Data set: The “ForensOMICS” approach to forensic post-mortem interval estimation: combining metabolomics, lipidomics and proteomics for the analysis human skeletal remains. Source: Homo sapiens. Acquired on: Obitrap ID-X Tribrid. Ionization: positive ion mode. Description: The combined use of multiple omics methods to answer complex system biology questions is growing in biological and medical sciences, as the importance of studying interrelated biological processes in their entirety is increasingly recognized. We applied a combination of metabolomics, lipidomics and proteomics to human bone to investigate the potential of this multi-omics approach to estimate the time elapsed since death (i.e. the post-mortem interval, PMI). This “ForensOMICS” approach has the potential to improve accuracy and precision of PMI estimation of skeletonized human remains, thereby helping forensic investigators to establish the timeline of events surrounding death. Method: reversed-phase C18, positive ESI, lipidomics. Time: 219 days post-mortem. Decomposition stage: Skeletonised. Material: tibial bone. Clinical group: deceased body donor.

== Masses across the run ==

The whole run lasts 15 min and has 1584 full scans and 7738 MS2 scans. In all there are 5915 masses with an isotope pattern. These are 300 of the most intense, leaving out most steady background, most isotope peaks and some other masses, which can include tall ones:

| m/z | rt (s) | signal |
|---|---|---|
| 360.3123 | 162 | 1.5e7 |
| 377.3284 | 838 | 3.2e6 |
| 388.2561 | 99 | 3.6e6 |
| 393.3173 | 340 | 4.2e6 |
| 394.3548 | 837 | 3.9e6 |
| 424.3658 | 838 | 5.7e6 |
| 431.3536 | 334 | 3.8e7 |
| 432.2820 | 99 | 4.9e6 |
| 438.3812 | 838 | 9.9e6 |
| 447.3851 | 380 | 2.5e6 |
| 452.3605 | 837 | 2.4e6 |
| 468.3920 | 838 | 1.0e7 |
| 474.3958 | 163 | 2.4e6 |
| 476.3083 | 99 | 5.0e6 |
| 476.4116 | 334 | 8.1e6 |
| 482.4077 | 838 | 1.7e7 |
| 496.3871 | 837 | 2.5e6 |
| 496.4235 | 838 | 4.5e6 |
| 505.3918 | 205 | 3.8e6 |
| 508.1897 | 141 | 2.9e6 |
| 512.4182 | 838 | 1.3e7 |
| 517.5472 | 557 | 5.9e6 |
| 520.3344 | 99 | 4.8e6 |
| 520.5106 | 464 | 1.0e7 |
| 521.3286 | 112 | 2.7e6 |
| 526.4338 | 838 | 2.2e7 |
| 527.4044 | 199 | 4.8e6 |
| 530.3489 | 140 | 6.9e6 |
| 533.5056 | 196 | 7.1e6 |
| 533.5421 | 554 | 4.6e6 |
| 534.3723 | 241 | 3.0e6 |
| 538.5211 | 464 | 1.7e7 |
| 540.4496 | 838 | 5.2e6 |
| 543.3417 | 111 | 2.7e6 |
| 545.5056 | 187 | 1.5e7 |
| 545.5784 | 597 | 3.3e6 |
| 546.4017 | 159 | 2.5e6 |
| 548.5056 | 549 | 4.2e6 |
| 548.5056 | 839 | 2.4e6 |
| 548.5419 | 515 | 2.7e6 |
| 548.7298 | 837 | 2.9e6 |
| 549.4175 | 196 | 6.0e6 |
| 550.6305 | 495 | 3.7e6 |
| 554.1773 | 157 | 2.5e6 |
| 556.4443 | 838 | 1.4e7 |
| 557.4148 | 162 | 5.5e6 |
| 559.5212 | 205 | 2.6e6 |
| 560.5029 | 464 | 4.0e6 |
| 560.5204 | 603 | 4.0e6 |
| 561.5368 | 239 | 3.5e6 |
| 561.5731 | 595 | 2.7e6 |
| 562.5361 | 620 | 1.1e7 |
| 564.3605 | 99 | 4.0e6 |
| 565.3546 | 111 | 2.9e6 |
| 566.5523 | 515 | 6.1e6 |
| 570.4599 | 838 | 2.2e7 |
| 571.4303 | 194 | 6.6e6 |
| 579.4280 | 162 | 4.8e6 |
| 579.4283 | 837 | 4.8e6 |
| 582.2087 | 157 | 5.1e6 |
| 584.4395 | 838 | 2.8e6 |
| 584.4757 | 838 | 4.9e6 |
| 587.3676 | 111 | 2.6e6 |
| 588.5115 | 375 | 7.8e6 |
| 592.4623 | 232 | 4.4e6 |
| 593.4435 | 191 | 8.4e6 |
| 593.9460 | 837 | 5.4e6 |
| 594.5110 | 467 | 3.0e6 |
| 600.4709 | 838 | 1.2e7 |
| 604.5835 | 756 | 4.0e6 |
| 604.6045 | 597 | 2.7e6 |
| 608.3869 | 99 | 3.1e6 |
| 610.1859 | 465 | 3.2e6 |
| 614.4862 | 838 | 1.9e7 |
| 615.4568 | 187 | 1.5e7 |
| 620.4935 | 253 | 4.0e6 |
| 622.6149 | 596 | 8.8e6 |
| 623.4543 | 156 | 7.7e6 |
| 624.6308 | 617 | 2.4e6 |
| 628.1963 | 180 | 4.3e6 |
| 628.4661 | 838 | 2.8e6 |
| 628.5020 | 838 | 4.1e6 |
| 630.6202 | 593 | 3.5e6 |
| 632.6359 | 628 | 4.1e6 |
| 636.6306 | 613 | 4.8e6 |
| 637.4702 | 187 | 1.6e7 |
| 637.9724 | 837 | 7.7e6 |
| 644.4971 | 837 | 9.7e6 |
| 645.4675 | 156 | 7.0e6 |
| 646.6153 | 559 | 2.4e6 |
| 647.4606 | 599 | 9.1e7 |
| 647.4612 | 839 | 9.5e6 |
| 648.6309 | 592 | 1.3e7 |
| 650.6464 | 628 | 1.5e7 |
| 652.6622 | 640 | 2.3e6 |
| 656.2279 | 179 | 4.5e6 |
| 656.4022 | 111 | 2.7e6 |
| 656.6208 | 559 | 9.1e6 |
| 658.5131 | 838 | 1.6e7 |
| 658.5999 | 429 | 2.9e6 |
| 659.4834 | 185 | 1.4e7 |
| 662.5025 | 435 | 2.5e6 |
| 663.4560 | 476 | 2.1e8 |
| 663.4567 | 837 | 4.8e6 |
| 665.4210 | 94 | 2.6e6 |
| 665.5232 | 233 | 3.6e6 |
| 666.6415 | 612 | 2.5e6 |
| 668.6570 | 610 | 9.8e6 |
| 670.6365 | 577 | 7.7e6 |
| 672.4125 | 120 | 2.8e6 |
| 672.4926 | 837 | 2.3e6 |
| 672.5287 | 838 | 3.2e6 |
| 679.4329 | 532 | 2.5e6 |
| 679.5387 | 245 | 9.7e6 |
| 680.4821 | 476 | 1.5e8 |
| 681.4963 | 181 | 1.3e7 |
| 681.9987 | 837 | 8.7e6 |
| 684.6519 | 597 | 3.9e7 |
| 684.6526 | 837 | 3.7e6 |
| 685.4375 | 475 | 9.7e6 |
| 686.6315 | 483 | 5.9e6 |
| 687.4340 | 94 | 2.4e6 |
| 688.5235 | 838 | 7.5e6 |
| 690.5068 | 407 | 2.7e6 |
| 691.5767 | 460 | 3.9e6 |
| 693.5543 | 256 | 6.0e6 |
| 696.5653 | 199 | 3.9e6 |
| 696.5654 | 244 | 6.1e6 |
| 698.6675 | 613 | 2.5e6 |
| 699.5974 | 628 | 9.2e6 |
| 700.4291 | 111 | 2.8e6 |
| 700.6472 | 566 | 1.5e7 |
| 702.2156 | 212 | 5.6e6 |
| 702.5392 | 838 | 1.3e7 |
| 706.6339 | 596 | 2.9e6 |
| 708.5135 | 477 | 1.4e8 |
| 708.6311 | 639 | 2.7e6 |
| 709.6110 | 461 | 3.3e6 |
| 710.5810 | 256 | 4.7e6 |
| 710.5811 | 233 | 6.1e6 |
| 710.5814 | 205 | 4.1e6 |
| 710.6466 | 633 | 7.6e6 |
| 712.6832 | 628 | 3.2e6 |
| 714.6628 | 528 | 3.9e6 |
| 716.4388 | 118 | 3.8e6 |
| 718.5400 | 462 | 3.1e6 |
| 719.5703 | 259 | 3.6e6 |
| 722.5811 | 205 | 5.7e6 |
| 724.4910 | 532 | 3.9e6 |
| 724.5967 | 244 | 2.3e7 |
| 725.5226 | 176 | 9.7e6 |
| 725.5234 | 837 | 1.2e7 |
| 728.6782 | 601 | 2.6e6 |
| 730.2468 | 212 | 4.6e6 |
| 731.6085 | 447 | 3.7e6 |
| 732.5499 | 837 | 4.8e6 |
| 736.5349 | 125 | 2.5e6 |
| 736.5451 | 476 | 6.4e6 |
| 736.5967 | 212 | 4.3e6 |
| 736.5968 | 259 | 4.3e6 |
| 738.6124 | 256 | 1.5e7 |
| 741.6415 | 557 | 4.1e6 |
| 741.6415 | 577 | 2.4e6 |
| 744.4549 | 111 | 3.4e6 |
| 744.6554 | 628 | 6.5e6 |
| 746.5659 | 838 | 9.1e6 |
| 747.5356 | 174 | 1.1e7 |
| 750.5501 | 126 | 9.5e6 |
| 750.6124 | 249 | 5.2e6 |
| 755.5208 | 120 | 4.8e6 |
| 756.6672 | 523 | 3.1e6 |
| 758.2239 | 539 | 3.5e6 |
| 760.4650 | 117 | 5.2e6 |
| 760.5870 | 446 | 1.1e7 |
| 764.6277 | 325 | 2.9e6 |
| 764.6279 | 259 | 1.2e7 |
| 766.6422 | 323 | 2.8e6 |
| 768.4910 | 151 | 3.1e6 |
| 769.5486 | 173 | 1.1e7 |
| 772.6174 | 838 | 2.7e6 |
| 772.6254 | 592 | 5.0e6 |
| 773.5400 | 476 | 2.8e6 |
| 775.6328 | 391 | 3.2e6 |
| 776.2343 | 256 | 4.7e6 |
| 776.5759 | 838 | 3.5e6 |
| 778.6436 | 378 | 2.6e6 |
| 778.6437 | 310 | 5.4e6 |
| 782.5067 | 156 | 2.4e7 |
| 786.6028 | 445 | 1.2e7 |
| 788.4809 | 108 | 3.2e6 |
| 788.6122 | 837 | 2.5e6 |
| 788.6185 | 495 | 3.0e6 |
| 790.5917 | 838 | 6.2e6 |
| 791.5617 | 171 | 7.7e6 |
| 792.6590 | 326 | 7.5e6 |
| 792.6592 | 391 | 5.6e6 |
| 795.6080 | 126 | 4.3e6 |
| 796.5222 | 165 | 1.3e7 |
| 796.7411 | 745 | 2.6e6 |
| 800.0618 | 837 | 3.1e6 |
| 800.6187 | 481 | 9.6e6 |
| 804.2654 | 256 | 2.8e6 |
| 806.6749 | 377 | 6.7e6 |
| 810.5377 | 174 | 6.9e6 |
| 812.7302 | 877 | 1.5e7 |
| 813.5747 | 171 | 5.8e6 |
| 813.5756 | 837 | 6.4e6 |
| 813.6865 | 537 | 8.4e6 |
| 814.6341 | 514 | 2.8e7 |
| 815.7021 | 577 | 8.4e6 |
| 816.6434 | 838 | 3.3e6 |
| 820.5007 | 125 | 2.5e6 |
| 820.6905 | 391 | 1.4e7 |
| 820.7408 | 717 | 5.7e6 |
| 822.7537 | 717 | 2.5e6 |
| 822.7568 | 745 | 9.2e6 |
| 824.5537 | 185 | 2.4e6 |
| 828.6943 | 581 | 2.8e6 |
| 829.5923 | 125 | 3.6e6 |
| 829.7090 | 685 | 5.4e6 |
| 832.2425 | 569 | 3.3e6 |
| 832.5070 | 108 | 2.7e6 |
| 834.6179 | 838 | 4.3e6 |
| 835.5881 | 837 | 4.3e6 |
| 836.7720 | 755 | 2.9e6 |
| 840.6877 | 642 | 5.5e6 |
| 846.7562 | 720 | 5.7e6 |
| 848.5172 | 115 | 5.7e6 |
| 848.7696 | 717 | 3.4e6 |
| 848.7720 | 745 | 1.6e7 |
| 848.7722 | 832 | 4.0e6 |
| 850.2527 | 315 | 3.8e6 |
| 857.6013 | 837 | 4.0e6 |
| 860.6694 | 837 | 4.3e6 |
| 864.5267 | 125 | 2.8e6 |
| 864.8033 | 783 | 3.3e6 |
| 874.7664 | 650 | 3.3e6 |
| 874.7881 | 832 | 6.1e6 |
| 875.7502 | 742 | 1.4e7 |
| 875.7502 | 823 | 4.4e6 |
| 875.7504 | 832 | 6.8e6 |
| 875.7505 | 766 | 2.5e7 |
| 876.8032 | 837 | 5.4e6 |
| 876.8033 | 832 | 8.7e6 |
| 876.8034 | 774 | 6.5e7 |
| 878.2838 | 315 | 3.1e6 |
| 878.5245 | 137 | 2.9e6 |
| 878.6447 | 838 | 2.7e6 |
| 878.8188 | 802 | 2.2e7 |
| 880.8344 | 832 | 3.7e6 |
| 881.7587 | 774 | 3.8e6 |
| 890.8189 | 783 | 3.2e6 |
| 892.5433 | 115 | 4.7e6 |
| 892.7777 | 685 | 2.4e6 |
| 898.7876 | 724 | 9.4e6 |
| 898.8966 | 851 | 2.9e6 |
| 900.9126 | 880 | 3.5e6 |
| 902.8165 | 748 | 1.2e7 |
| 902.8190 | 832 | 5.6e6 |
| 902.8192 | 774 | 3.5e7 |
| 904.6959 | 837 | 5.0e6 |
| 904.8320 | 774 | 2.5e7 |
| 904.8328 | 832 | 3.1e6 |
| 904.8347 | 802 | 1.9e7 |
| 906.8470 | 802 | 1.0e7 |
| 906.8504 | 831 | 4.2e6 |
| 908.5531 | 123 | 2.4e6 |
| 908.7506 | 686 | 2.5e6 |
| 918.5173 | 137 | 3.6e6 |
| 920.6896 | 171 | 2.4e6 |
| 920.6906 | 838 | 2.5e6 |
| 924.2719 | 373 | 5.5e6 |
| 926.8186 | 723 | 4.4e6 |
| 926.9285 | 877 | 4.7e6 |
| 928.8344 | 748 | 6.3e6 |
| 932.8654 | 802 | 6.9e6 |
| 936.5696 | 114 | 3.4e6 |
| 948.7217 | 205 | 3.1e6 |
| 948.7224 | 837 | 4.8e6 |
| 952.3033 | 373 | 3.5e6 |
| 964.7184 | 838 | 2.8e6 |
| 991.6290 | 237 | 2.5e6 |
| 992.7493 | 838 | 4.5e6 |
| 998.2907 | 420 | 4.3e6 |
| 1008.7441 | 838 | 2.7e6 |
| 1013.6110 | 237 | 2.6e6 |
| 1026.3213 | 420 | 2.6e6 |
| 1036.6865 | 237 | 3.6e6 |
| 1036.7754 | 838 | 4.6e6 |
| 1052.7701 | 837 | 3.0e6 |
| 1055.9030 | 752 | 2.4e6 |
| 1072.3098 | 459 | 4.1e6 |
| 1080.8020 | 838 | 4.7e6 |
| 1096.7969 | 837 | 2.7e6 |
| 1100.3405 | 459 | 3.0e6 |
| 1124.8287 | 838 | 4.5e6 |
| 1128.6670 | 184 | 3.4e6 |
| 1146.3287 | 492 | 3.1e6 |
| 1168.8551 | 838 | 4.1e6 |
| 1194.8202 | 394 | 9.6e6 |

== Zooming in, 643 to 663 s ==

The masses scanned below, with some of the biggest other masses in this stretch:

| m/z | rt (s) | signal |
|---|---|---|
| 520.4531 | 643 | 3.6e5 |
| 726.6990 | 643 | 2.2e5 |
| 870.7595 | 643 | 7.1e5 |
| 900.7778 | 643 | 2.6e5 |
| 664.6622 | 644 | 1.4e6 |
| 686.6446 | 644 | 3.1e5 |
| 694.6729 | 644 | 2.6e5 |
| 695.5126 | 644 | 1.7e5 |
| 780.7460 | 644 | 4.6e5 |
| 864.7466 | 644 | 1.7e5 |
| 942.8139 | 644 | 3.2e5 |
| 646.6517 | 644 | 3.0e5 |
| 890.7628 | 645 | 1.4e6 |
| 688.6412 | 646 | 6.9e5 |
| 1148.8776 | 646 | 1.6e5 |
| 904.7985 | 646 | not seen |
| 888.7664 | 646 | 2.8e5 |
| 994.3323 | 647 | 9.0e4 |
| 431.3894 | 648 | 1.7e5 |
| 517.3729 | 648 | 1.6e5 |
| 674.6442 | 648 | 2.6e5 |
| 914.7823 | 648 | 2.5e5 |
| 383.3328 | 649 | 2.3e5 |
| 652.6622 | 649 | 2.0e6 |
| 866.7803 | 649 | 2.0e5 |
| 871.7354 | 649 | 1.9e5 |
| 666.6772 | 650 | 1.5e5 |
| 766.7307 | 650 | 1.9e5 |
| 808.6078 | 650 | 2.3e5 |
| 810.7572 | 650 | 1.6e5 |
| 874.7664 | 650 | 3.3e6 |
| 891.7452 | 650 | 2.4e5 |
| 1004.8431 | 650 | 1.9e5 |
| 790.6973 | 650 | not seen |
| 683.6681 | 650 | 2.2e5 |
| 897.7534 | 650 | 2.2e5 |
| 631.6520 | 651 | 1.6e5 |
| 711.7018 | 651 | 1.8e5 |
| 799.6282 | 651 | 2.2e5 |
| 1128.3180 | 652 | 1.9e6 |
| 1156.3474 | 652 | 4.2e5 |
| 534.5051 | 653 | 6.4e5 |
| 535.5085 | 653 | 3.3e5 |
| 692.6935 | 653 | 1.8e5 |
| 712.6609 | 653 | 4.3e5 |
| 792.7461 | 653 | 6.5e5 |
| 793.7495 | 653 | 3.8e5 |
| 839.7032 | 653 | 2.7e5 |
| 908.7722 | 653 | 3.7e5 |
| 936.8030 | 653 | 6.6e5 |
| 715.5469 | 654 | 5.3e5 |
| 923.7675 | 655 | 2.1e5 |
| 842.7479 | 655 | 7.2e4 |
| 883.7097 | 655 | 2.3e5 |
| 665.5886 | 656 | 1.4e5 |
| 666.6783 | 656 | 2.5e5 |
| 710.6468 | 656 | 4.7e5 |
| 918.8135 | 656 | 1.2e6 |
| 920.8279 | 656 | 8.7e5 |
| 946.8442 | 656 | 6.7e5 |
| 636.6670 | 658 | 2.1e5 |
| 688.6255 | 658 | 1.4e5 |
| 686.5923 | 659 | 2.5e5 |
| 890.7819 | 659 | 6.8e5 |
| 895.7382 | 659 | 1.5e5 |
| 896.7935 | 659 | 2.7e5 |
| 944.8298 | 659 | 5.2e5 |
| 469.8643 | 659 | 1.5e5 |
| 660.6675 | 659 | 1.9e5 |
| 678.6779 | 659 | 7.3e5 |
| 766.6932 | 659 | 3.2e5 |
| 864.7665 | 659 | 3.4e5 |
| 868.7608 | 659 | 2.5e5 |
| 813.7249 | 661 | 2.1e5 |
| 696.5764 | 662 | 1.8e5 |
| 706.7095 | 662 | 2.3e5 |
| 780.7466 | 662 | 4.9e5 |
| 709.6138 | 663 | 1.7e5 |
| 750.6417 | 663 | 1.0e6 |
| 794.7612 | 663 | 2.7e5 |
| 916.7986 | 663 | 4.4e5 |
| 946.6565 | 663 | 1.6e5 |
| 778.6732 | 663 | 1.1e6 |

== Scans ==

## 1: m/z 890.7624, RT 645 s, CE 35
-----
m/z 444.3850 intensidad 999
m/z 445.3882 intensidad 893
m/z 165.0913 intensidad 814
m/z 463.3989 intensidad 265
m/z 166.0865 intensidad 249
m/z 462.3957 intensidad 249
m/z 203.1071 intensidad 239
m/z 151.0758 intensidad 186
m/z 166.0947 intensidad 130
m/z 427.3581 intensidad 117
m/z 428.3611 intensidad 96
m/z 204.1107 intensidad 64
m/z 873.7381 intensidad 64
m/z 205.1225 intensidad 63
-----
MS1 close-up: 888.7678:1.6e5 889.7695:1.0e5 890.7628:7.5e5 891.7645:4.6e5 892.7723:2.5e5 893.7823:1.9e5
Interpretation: Ion formula probably C58H100NO5+. Another ion of the same compound would help confirm this. Estimated probability 0.61.
Assigned peaks:
151.0758 = C9H11O2+
165.0913 = C10H13O2+
166.0865 = C9H12NO2+
203.1071 = C13H15O2+
205.1225 = C13H17O2+
427.3581 = C29H47O2+
444.3850 = C29H50NO2+
445.3882 = C26H53O5+
462.3957 = C29H52NO3+

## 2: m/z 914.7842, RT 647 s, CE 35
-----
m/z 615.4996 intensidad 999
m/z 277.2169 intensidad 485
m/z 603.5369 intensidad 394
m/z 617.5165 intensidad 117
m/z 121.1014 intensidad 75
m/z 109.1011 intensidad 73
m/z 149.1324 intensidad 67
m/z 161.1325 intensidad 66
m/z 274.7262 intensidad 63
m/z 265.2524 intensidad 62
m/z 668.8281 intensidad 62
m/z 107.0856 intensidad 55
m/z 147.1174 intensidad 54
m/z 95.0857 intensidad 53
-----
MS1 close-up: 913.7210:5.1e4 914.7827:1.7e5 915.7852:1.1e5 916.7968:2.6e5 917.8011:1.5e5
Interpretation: Ion formula C57H104NO7+; adduct and structure open. Estimated probability 0.99. Class: Glycerolipids.
Assigned peaks:
95.0857 = C7H11+
107.0856 = C8H11+
109.1011 = C8H13+
121.1014 = C9H13+
147.1174 = C11H15+
149.1324 = C11H17+
161.1325 = C12H17+
265.2524 = C18H33O+
277.2169 = C18H29O2+
603.5369 = C39H71O4+
615.4996 = C39H67O5+
617.5165 = C39H69O5+

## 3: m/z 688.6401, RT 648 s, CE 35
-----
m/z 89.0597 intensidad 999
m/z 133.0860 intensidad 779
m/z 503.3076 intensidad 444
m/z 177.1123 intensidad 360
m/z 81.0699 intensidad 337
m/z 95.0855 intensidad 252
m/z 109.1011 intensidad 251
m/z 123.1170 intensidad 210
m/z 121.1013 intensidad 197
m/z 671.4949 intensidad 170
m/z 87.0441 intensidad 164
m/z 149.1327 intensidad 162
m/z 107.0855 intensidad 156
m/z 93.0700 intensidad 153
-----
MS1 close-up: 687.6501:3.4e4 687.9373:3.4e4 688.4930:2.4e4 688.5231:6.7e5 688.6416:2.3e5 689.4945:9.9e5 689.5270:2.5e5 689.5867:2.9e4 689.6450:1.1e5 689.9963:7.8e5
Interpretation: Fragments with one fitting formula: 149.1327 C11H17+, 123.1170 C9H15+, 121.1013 C9H13+, 109.1011 C8H13+, 107.0855 C8H11+, 95.0855 C7H11+, 93.0700 C7H9+, 89.0597 C4H9O2+, 87.0441 C4H7O2+, 81.0699 C6H9+. Commonly read as 89.0597 (polyethylene glycol unit), though other structures fit. No confident formula. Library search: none. The spectrum may be mixed.

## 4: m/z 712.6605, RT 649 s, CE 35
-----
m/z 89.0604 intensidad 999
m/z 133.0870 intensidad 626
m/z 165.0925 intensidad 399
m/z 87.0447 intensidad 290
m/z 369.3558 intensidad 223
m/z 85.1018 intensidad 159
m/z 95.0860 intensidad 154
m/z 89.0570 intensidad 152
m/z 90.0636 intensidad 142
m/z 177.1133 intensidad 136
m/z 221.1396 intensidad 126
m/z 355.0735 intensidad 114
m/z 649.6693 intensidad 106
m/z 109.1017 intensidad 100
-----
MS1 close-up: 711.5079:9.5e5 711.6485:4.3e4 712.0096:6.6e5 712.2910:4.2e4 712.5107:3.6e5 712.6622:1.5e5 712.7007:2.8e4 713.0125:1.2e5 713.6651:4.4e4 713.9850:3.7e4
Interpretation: Fragments with one fitting formula: 109.1017 C8H13+, 95.0860 C7H11+, 89.0604 C4H9O2+, 87.0447 C4H7O2+, 85.1018 C6H13+. Commonly read as 89.0604 (polyethylene glycol unit), though other structures fit. No confident formula. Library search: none. The spectrum may be mixed.

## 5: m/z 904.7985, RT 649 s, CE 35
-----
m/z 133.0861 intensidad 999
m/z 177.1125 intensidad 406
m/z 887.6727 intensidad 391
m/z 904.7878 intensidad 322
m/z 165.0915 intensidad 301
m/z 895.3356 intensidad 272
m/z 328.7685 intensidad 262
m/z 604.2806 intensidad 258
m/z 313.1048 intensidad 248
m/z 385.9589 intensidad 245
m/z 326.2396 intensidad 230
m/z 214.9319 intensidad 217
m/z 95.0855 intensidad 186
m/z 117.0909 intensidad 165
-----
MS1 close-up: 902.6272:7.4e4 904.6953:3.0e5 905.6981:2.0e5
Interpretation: Ion formula probably C56H106NO7+. A better scan would help confirm this.

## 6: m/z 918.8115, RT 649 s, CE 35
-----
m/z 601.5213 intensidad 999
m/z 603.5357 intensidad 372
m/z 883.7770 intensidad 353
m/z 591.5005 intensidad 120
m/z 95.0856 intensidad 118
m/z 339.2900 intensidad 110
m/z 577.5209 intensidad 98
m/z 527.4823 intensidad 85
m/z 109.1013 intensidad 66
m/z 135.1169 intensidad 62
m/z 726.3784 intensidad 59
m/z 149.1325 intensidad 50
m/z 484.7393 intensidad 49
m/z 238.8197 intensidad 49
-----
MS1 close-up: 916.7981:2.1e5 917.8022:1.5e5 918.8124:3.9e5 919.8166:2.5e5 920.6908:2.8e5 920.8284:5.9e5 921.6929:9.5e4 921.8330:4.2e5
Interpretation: C57H108NO7+; most likely C57H104O7 as [M+NH4]+. No structure assigned. Estimated probability 0.91. Class: Glycerolipids.
Assigned peaks:
95.0856 = C7H11+
109.1013 = C8H13+
135.1169 = C10H15+
149.1325 = C11H17+
339.2900 = C21H39O3+
527.4823 = C36H63O2+
577.5209 = C37H69O4+
591.5005 = C37H67O5+
601.5213 = C39H69O4+
603.5357 = C39H71O4+
883.7770 = C57H103O6+ (loss of H2O + NH3)

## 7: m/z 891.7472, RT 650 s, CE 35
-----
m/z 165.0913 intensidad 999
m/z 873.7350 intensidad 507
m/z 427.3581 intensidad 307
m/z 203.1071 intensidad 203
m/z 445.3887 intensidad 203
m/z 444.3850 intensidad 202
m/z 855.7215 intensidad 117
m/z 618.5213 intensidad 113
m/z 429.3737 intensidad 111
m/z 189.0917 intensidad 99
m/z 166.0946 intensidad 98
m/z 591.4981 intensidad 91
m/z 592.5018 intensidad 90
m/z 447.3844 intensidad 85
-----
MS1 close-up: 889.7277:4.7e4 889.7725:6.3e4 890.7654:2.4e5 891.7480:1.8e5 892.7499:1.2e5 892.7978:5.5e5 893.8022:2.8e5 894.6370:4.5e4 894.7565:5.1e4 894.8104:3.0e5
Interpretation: Precursor loses H2O to 873.7350. Fragments with one fitting formula: 165.0913 C10H13O2+. No confident formula. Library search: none.

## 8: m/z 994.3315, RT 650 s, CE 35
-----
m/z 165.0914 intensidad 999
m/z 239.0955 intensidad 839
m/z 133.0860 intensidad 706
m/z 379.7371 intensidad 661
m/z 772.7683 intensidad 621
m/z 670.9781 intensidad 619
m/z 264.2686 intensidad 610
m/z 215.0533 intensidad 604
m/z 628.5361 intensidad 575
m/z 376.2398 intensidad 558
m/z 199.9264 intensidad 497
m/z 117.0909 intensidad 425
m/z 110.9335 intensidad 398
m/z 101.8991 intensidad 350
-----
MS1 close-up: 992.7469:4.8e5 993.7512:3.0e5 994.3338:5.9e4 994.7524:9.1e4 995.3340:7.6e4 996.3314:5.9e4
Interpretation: Likely siloxane background ion. A better scan would help confirm this. Estimated probability 0.93. The spectrum may be mixed.

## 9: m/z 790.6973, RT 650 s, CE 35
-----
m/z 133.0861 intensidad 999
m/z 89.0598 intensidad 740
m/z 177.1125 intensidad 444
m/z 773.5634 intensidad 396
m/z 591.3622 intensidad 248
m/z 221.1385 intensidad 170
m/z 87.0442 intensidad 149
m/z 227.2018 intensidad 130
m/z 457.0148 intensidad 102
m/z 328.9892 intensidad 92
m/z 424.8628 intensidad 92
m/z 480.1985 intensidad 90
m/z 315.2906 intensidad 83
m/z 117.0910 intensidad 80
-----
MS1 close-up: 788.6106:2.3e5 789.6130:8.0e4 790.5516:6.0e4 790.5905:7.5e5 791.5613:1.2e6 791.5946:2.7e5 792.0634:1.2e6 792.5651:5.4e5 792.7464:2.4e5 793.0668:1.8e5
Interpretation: Ion formula probably C49H92NO6+.
Assigned peaks:
87.0442 = C4H7O2+
117.0910 = C6H13O2+
227.2018 = C14H27O2+
315.2906 = C19H39O3+

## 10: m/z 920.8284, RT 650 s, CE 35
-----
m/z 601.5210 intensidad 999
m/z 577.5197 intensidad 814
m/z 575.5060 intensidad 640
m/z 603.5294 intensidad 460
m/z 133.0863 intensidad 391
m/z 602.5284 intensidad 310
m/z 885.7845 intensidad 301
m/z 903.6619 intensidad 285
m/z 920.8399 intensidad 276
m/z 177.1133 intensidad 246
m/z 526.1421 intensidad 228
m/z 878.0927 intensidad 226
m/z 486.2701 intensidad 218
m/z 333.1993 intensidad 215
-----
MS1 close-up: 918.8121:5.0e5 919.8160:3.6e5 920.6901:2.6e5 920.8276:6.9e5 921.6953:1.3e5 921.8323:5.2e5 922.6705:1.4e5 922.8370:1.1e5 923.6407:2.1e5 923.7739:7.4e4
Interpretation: No confident formula. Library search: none.

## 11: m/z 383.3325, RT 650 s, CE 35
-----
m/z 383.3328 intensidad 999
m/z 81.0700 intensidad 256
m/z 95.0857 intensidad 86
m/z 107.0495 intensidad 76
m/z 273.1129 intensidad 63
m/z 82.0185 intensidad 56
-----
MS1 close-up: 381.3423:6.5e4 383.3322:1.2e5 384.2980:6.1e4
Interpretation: Ion formula probably C27H43O+. Estimated probability 0.83.
Assigned peaks:
81.0700 = C6H9+
95.0857 = C7H11+
107.0495 = C7H7O+
383.3328 = precursor

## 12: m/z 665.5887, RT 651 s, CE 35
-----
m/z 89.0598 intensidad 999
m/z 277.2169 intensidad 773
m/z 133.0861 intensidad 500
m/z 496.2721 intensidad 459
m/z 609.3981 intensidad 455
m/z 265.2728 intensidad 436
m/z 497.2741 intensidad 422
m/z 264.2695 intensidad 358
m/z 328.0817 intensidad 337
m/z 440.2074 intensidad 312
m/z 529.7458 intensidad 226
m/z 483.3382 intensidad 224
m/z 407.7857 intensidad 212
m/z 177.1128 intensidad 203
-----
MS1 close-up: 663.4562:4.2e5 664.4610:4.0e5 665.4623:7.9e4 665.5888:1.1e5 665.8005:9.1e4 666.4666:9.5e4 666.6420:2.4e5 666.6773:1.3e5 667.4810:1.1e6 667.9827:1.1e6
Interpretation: Ion formula probably C45H77O3+. A better scan would help confirm this. Much of the strong signal is not assigned to this ion. The spectrum may be mixed.

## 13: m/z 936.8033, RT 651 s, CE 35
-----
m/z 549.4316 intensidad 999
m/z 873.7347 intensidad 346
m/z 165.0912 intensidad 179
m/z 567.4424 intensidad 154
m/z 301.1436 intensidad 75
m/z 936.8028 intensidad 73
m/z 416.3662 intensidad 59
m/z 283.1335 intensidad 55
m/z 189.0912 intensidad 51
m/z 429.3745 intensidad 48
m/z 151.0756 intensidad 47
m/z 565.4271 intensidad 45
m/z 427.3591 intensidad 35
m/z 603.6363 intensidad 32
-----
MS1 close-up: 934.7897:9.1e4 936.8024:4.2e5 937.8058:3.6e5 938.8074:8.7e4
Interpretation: Ion formula probably C60H106NO6+. Estimated probability 0.69.
Assigned peaks:
151.0756 = C9H11O2+
165.0912 = C10H13O2+
189.0912 = C12H13O2+
283.1335 = C18H19O3+
301.1436 = C18H21O4+
429.3745 = C29H49O2+
549.4316 = C37H57O3+
565.4271 = C37H57O4+
567.4424 = C37H59O4+
873.7347 = C58H97O5+
936.8028 = precursor

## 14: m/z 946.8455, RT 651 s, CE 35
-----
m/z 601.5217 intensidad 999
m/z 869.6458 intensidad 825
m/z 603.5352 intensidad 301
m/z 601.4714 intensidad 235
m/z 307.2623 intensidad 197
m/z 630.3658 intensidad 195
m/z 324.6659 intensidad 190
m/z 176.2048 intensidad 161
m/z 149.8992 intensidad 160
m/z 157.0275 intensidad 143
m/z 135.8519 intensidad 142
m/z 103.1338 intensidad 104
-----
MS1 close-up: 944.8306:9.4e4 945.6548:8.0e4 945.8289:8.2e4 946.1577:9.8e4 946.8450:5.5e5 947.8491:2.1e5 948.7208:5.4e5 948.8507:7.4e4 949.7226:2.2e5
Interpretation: Ion formula probably C59H112NO7+. A better scan would help confirm this.

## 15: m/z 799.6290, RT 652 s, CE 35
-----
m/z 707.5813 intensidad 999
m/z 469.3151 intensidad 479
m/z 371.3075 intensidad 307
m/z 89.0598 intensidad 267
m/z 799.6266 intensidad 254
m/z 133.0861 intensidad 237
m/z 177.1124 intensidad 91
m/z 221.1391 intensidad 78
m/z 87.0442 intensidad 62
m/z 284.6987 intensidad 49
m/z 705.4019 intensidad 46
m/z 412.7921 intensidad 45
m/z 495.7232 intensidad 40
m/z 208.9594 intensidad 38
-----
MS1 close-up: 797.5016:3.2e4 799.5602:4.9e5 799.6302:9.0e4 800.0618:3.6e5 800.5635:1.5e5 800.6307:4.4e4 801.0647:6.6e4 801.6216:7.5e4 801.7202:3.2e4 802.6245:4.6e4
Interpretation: Fragments with one fitting formula: 89.0598 C4H9O2+, 87.0442 C4H7O2+. Commonly read as 89.0598 (polyethylene glycol unit), though other structures fit. No confident formula. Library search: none. The spectrum may be mixed.

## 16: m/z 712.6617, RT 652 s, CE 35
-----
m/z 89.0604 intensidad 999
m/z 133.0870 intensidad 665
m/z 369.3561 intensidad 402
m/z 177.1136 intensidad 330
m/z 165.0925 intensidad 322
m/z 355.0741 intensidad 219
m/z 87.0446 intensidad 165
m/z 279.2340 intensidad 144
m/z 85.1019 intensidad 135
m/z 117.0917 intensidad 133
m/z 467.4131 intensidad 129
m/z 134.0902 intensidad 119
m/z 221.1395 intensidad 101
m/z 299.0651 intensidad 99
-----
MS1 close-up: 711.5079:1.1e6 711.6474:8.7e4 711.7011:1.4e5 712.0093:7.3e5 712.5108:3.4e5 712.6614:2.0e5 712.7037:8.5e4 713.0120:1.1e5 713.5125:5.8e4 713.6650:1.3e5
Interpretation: Fragments with one fitting formula: 117.0917 C6H13O2+, 89.0604 C4H9O2+, 87.0446 C4H7O2+. Commonly read as 89.0604 (polyethylene glycol unit), though other structures fit. No confident formula. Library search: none. The spectrum may be mixed.

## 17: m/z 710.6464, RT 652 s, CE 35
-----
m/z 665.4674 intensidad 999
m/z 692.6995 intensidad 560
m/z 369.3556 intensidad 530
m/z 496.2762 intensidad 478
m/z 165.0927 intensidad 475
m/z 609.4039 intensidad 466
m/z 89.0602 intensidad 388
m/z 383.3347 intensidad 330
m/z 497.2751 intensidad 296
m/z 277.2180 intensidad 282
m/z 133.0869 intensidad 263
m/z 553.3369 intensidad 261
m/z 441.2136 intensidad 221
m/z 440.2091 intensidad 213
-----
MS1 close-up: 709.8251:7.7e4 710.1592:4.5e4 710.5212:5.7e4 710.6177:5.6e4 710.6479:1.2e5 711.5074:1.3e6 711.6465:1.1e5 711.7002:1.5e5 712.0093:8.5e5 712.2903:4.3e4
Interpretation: Fragments with one fitting formula: 89.0602 C4H9O2+. Commonly read as 89.0602 (polyethylene glycol unit), though other structures fit. No confident formula. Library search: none. The spectrum may be mixed.

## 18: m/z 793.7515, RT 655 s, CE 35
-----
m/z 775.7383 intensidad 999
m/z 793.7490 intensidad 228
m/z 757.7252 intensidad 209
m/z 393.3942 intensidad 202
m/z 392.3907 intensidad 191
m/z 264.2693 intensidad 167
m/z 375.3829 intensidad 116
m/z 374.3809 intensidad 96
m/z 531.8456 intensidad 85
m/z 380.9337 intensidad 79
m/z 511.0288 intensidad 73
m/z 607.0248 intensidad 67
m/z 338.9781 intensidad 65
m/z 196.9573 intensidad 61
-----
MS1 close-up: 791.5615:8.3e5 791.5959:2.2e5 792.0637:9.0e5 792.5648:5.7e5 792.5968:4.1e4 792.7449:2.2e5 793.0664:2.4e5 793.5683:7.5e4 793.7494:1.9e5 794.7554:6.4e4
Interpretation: Ion formula C50H98NO5+; adduct and structure open. What was isolated is the M+1 isotope of that ion.

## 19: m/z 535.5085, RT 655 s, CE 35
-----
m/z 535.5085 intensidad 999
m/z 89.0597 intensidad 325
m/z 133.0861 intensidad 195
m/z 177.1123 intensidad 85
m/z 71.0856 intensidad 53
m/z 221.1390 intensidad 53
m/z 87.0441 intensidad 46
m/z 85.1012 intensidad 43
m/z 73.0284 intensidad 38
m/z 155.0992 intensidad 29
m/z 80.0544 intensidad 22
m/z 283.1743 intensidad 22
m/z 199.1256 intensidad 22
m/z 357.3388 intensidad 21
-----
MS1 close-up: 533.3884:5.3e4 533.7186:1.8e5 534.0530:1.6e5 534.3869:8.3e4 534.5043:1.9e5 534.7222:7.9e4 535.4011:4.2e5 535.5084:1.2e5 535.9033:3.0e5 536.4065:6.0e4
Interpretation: Fragments with one fitting formula: 89.0597 C4H9O2+, 87.0441 C4H7O2+, 85.1012 C6H13+, 73.0284 C3H5O2+, 71.0856 C5H11+. Commonly read as 89.0597 (polyethylene glycol unit), though other structures fit. No confident formula. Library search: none. The spectrum may be mixed.

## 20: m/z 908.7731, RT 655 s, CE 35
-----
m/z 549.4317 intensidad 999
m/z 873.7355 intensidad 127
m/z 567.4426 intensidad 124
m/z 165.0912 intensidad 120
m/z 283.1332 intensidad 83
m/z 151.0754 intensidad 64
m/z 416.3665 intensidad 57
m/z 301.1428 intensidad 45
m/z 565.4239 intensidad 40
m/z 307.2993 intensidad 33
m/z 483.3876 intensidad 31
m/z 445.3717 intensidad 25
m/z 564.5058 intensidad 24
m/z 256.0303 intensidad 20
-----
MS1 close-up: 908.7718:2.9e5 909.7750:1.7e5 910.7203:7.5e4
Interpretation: Ion formula probably C58H102NO6+. Estimated probability 0.84.
Assigned peaks:
151.0754 = C9H11O2+
165.0912 = C10H13O2+
283.1332 = C18H19O3+
301.1428 = C18H21O4+
549.4317 = C37H57O3+
565.4239 = C37H57O4+
567.4426 = C37H59O4+
873.7355 = C58H97O5+ (loss of H2O + NH3)

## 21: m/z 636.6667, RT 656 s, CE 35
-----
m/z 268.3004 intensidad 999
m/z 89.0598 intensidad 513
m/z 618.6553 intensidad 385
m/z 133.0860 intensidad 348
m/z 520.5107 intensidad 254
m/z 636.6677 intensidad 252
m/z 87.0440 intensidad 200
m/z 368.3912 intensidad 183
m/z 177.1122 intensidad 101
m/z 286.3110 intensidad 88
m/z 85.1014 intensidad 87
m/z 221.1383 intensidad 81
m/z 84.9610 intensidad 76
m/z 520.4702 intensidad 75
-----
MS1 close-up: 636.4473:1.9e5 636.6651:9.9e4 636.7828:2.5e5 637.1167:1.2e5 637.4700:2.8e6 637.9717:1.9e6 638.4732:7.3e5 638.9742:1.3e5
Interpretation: Ion formula C42H86NO2+; adduct and structure open. Estimated probability 0.96.
Assigned peaks:
85.1014 = C6H13+
87.0440 = C4H7O2+
268.3004 = C18H38N+
286.3110 = C18H40NO+
618.6553 = C42H84NO+ (loss of H2O)
636.6677 = precursor

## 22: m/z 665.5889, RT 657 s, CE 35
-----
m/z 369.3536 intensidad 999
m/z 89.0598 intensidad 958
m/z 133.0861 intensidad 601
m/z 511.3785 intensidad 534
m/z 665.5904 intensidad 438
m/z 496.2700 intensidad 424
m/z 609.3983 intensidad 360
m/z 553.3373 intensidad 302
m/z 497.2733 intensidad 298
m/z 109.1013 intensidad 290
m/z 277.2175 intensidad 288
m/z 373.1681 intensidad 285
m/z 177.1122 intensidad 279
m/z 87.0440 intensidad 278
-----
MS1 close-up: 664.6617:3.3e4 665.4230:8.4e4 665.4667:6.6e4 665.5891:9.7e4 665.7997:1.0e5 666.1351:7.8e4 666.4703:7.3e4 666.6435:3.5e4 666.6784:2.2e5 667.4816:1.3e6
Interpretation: Ion formula probably C45H77O3+. A better scan would help confirm this. The spectrum may be mixed.

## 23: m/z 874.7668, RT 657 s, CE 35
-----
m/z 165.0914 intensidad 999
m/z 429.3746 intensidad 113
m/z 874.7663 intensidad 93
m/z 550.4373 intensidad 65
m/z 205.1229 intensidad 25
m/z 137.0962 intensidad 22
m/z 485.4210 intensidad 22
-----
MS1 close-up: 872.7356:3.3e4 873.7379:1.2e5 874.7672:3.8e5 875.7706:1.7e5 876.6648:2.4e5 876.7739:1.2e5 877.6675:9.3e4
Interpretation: Ion formula probably C58H100NO4+. Another ion of the same compound would help confirm this. Estimated probability 0.88.
Assigned peaks:
165.0914 = C10H13O2+
429.3746 = C29H49O2+
874.7663 = precursor

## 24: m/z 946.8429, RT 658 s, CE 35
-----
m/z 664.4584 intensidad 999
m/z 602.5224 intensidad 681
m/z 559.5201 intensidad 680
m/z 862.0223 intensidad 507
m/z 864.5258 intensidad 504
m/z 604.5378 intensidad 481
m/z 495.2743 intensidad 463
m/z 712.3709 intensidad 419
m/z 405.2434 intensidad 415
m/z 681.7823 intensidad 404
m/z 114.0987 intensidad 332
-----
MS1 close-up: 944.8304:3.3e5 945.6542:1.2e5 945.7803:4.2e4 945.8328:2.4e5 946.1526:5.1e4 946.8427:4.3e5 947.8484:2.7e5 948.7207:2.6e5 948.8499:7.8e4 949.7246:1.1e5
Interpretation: Ion formula probably C59H112NO7+. A better scan would help confirm this.

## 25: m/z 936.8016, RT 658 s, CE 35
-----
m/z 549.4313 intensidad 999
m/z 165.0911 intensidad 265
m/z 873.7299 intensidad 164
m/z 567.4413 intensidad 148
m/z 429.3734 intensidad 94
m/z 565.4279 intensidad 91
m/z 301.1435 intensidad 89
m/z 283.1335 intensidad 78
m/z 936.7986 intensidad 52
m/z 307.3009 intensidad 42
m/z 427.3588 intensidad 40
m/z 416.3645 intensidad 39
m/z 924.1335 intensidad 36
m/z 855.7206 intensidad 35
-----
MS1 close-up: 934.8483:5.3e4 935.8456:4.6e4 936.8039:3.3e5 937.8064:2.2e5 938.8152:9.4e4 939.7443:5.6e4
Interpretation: Ion formula probably C60H106NO6+. Estimated probability 0.69.
Assigned peaks:
165.0911 = C10H13O2+
283.1335 = C18H19O3+
301.1435 = C18H21O4+
307.3009 = C21H39O+
429.3734 = C29H49O2+
549.4313 = C37H57O3+
565.4279 = C37H57O4+
567.4413 = C37H59O4+
936.7986 = precursor

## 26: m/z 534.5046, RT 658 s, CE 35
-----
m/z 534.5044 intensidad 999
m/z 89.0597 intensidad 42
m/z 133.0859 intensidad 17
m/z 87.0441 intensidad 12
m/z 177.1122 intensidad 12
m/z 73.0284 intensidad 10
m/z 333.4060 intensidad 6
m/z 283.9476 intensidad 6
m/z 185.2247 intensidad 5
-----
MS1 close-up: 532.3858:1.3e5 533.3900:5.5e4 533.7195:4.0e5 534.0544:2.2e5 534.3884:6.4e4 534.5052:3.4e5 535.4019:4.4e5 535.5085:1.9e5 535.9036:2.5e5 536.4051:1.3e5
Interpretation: Fragments with one fitting formula: 89.0597 C4H9O2+, 87.0441 C4H7O2+, 73.0284 C3H5O2+. Commonly read as 89.0597 (polyethylene glycol unit), though other structures fit. No confident formula. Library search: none.

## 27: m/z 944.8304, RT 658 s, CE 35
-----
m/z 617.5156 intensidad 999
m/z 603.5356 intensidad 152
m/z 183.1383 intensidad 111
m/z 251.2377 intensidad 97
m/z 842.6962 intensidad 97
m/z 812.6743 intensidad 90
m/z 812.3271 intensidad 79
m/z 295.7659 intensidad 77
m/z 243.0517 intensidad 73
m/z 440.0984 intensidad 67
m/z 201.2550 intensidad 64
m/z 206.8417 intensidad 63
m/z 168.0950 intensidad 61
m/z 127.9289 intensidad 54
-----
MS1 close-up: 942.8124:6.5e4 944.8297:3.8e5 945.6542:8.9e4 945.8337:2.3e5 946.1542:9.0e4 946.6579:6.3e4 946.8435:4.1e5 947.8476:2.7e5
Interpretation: Ion formula probably C59H110NO7+.
Assigned peaks:
183.1383 = C11H19O2+
251.2377 = C17H31O+
603.5356 = C39H71O4+
617.5156 = C39H69O5+

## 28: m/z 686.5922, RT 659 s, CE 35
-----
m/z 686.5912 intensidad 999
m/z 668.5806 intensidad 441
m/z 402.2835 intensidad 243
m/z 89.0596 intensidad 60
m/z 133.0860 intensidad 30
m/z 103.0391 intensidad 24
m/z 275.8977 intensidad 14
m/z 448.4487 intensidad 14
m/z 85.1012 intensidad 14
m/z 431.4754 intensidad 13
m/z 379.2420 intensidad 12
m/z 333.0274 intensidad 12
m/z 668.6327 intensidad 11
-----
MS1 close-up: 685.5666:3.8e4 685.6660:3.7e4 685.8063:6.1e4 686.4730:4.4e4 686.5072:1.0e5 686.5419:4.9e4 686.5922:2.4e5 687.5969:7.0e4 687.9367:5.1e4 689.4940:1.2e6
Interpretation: Precursor loses H2O to 668.5806. Fragments with one fitting formula: 103.0391 C4H7O3+, 89.0596 C4H9O2+. No confident formula. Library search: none.

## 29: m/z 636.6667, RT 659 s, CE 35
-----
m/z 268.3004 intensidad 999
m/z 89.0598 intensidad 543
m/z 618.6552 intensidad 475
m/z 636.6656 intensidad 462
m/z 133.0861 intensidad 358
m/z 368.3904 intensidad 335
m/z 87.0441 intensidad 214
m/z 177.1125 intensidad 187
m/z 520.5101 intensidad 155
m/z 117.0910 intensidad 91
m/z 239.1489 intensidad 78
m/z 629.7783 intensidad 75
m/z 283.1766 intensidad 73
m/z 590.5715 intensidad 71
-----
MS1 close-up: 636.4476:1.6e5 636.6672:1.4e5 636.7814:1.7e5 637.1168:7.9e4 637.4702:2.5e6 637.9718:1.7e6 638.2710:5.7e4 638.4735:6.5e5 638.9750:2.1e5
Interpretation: C42H86NO2+; most likely C42H85NO2 as [M+H]+. No structure assigned. Estimated probability 0.70. The spectrum may be mixed.
Assigned peaks:
87.0441 = C4H7O2+
117.0910 = C6H13O2+
268.3004 = C18H38N+
368.3904 = C24H50NO+
618.6552 = C42H84NO+ (loss of H2O)
636.6656 = precursor

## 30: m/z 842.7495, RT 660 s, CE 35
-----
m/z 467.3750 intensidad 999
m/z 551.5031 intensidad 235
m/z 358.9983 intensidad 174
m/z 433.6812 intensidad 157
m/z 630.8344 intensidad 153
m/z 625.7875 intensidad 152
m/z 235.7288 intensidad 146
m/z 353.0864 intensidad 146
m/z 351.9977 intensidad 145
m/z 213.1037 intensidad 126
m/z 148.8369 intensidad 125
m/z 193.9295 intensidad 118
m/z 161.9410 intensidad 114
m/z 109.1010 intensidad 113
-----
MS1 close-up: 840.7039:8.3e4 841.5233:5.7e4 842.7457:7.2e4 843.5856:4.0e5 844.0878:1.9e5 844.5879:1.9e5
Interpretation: Fragments with one fitting formula: 109.1010 C8H13+. No confident formula. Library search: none.

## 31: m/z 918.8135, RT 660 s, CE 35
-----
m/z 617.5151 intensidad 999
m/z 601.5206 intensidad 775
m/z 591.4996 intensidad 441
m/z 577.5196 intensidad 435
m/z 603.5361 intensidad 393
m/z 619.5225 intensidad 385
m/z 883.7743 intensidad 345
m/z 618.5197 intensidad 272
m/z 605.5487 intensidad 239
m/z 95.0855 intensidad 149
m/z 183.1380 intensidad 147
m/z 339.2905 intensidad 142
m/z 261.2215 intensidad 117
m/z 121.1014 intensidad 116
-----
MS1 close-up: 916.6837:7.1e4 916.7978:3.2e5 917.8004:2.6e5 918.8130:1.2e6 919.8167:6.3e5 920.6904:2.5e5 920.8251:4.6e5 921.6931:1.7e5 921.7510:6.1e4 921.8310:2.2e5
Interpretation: C57H108NO7+; most likely C57H104O7 as [M+NH4]+. No structure assigned. Estimated probability 0.90.
Assigned peaks:
95.0855 = C7H11+
121.1014 = C9H13+
183.1380 = C11H19O2+
261.2215 = C18H29O+
339.2905 = C21H39O3+
577.5196 = C37H69O4+
591.4996 = C37H67O5+
601.5206 = C39H69O4+
603.5361 = C39H71O4+
617.5151 = C39H69O5+
883.7743 = C57H103O6+ (loss of H2O + NH3)

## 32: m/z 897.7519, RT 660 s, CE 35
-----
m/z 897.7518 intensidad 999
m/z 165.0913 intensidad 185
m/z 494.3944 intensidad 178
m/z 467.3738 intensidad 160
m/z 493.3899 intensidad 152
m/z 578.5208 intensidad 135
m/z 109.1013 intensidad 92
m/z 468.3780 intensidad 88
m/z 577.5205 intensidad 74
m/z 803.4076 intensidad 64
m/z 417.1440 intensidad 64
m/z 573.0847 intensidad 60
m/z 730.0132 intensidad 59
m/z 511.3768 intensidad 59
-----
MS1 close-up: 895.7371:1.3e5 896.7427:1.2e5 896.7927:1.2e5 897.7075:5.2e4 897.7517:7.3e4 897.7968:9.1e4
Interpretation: Ion formula probably C55H102NaO7+. The spectrum may be mixed.
Assigned peaks:
109.1013 = C8H13+
165.0913 = C10H13O2+
467.3738 = C28H51O5+
493.3899 = C30H53O5+
511.3768 = C31H52NaO4+
577.5205 = C37H69O4+
897.7518 = precursor

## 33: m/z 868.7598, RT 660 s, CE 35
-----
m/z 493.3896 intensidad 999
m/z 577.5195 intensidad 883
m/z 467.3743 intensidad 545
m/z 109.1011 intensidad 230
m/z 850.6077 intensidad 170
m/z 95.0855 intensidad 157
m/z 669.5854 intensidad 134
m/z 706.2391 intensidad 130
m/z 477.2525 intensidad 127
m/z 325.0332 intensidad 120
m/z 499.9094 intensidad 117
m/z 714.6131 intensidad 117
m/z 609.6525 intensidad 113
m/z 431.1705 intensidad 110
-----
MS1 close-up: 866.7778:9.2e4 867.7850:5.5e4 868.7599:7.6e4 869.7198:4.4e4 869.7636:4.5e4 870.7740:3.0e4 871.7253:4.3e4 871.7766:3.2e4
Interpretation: Fragments with one fitting formula: 109.1011 C8H13+, 95.0855 C7H11+. No confident formula. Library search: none.

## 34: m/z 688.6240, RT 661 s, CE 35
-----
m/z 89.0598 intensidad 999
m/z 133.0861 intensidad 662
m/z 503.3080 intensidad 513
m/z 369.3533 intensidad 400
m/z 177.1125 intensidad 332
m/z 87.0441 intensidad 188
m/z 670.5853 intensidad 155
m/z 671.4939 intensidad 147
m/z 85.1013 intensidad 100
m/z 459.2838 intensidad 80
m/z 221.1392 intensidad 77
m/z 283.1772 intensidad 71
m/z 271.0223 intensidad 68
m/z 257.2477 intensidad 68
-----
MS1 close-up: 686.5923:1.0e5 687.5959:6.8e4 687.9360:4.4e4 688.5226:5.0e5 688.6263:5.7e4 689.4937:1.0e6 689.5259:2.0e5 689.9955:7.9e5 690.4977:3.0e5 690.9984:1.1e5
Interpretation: Fragments with one fitting formula: 89.0598 C4H9O2+, 87.0441 C4H7O2+, 85.1013 C6H13+. Commonly read as 89.0598 (polyethylene glycol unit), though other structures fit. No confident formula. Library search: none. The spectrum may be mixed.

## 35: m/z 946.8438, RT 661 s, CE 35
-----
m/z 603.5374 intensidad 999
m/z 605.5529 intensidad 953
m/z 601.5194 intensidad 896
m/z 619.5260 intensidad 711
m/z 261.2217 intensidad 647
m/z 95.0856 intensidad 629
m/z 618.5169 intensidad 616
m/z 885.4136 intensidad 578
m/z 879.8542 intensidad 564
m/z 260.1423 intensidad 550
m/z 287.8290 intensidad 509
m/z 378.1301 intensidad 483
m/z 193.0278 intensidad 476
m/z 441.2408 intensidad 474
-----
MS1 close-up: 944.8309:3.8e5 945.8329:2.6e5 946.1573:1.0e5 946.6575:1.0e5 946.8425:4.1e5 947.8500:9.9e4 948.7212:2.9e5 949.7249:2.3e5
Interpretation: Ion formula probably C59H112NO7+. A better scan would help confirm this.

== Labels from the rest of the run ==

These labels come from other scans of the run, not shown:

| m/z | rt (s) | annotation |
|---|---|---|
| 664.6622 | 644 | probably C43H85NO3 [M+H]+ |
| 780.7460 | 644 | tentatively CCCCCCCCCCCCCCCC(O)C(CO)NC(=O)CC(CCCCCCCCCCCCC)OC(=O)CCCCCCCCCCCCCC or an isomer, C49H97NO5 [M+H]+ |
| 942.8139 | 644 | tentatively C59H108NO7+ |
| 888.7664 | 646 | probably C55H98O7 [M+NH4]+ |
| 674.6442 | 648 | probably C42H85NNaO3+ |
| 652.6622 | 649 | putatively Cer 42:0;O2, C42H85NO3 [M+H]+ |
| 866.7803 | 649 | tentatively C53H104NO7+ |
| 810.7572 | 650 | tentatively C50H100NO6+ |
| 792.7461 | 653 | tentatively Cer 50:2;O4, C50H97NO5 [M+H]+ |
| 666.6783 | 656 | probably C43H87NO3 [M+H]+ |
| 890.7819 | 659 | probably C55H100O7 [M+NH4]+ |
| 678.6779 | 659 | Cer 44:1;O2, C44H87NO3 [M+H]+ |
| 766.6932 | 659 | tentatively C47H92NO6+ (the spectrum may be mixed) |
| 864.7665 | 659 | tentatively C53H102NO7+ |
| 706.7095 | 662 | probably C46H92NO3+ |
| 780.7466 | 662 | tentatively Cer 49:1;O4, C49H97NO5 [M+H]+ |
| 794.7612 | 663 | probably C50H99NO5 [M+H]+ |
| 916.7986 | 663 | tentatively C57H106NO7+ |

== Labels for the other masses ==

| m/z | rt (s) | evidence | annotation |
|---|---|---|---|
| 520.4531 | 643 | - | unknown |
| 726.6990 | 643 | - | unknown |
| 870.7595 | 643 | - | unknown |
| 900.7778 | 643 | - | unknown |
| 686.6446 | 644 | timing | probably [M+Na]+ of the molecule that gives 664.6622 (C43H85NO3) |
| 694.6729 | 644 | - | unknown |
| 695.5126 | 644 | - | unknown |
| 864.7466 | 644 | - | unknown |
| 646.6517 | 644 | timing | probably [M+H-H2O]+ of the molecule that gives 664.6622 (C43H85NO3) |
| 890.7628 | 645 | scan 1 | tentatively C58H100NO5+ |
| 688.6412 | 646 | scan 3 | unknown |
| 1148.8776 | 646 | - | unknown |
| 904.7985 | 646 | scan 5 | tentatively C56H106NO7+ (not in the survey scan, so doubtful) |
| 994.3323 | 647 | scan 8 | probably a siloxane background ion |
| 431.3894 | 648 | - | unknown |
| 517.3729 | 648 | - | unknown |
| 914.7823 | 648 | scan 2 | C57H104NO7+ |
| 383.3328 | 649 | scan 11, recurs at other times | tentatively C27H43O+ (perhaps background, or a peak's tail) |
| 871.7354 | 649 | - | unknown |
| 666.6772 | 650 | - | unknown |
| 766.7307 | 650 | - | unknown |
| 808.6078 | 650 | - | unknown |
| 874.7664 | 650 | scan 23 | tentatively C58H100NO4+ |
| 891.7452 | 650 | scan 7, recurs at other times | unknown (perhaps background, or a peak's tail) |
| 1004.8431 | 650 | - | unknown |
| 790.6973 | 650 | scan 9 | tentatively C49H92NO6+ (not in the survey scan, so doubtful) |
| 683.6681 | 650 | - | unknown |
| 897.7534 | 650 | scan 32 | tentatively C55H102NaO7+ (the spectrum may be mixed) |
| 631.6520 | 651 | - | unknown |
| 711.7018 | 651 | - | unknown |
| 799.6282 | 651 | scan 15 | unknown |
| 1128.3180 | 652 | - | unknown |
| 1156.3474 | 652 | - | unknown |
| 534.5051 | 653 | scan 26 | unknown |
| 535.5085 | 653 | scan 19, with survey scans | probably an isotope peak of 534.5051 |
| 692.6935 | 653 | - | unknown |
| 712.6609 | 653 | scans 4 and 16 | unknown |
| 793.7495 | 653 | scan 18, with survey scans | probably an isotope peak of 792.7461 |
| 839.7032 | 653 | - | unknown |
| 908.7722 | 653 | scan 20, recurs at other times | tentatively C58H102NO6+ (perhaps background, or a peak's tail) |
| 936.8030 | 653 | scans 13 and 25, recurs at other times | tentatively C60H106NO6+ (perhaps background, or a peak's tail) |
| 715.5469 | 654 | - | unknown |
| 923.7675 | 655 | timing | probably [M+Na]+ of the molecule that gives 918.8135 (C57H104O7) |
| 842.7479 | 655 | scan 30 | unknown |
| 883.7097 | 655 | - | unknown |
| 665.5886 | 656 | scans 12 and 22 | tentatively C45H77O3+ (the spectrum may be mixed) |
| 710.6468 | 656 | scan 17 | unknown |
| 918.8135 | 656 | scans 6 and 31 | probably C57H104O7 [M+NH4]+ |
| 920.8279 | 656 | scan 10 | unknown |
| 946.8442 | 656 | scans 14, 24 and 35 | tentatively C59H112NO7+ |
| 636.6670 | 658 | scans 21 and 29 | probably C42H85NO2 [M+H]+ (the spectrum may be mixed) |
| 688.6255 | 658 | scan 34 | unknown |
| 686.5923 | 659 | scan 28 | unknown |
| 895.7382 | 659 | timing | probably [M+Na]+ of the molecule that gives 890.7819 (C55H100O7) |
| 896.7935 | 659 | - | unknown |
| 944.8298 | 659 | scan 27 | tentatively C59H110NO7+ |
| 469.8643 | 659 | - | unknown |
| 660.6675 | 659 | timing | probably [M+H-H2O]+ of the molecule that gives 678.6779 (Cer 44:1;O2) |
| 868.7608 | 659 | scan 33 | unknown |
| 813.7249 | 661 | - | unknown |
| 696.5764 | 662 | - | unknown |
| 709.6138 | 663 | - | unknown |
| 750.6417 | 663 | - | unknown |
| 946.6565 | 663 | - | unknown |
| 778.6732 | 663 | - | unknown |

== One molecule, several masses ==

- At 644 s, 3 masses probably come from one molecule, C43H85NO3: 664.6622 [M+H]+, 686.6446 [M+Na]+ and 646.6517 [M+H-H2O]+.
- At 656 s, 2 masses probably come from one molecule, C57H104O7: 918.8135 [M+NH4]+ and 923.7675 [M+Na]+.
- At 659 s, 2 masses probably come from one molecule, C55H100O7: 890.7819 [M+NH4]+ and 895.7382 [M+Na]+.
- At 659 s, 2 masses probably come from one molecule, Cer 44:1;O2 (C44H87NO3): 678.6779 [M+H]+ and 660.6675 [M+H-H2O]+.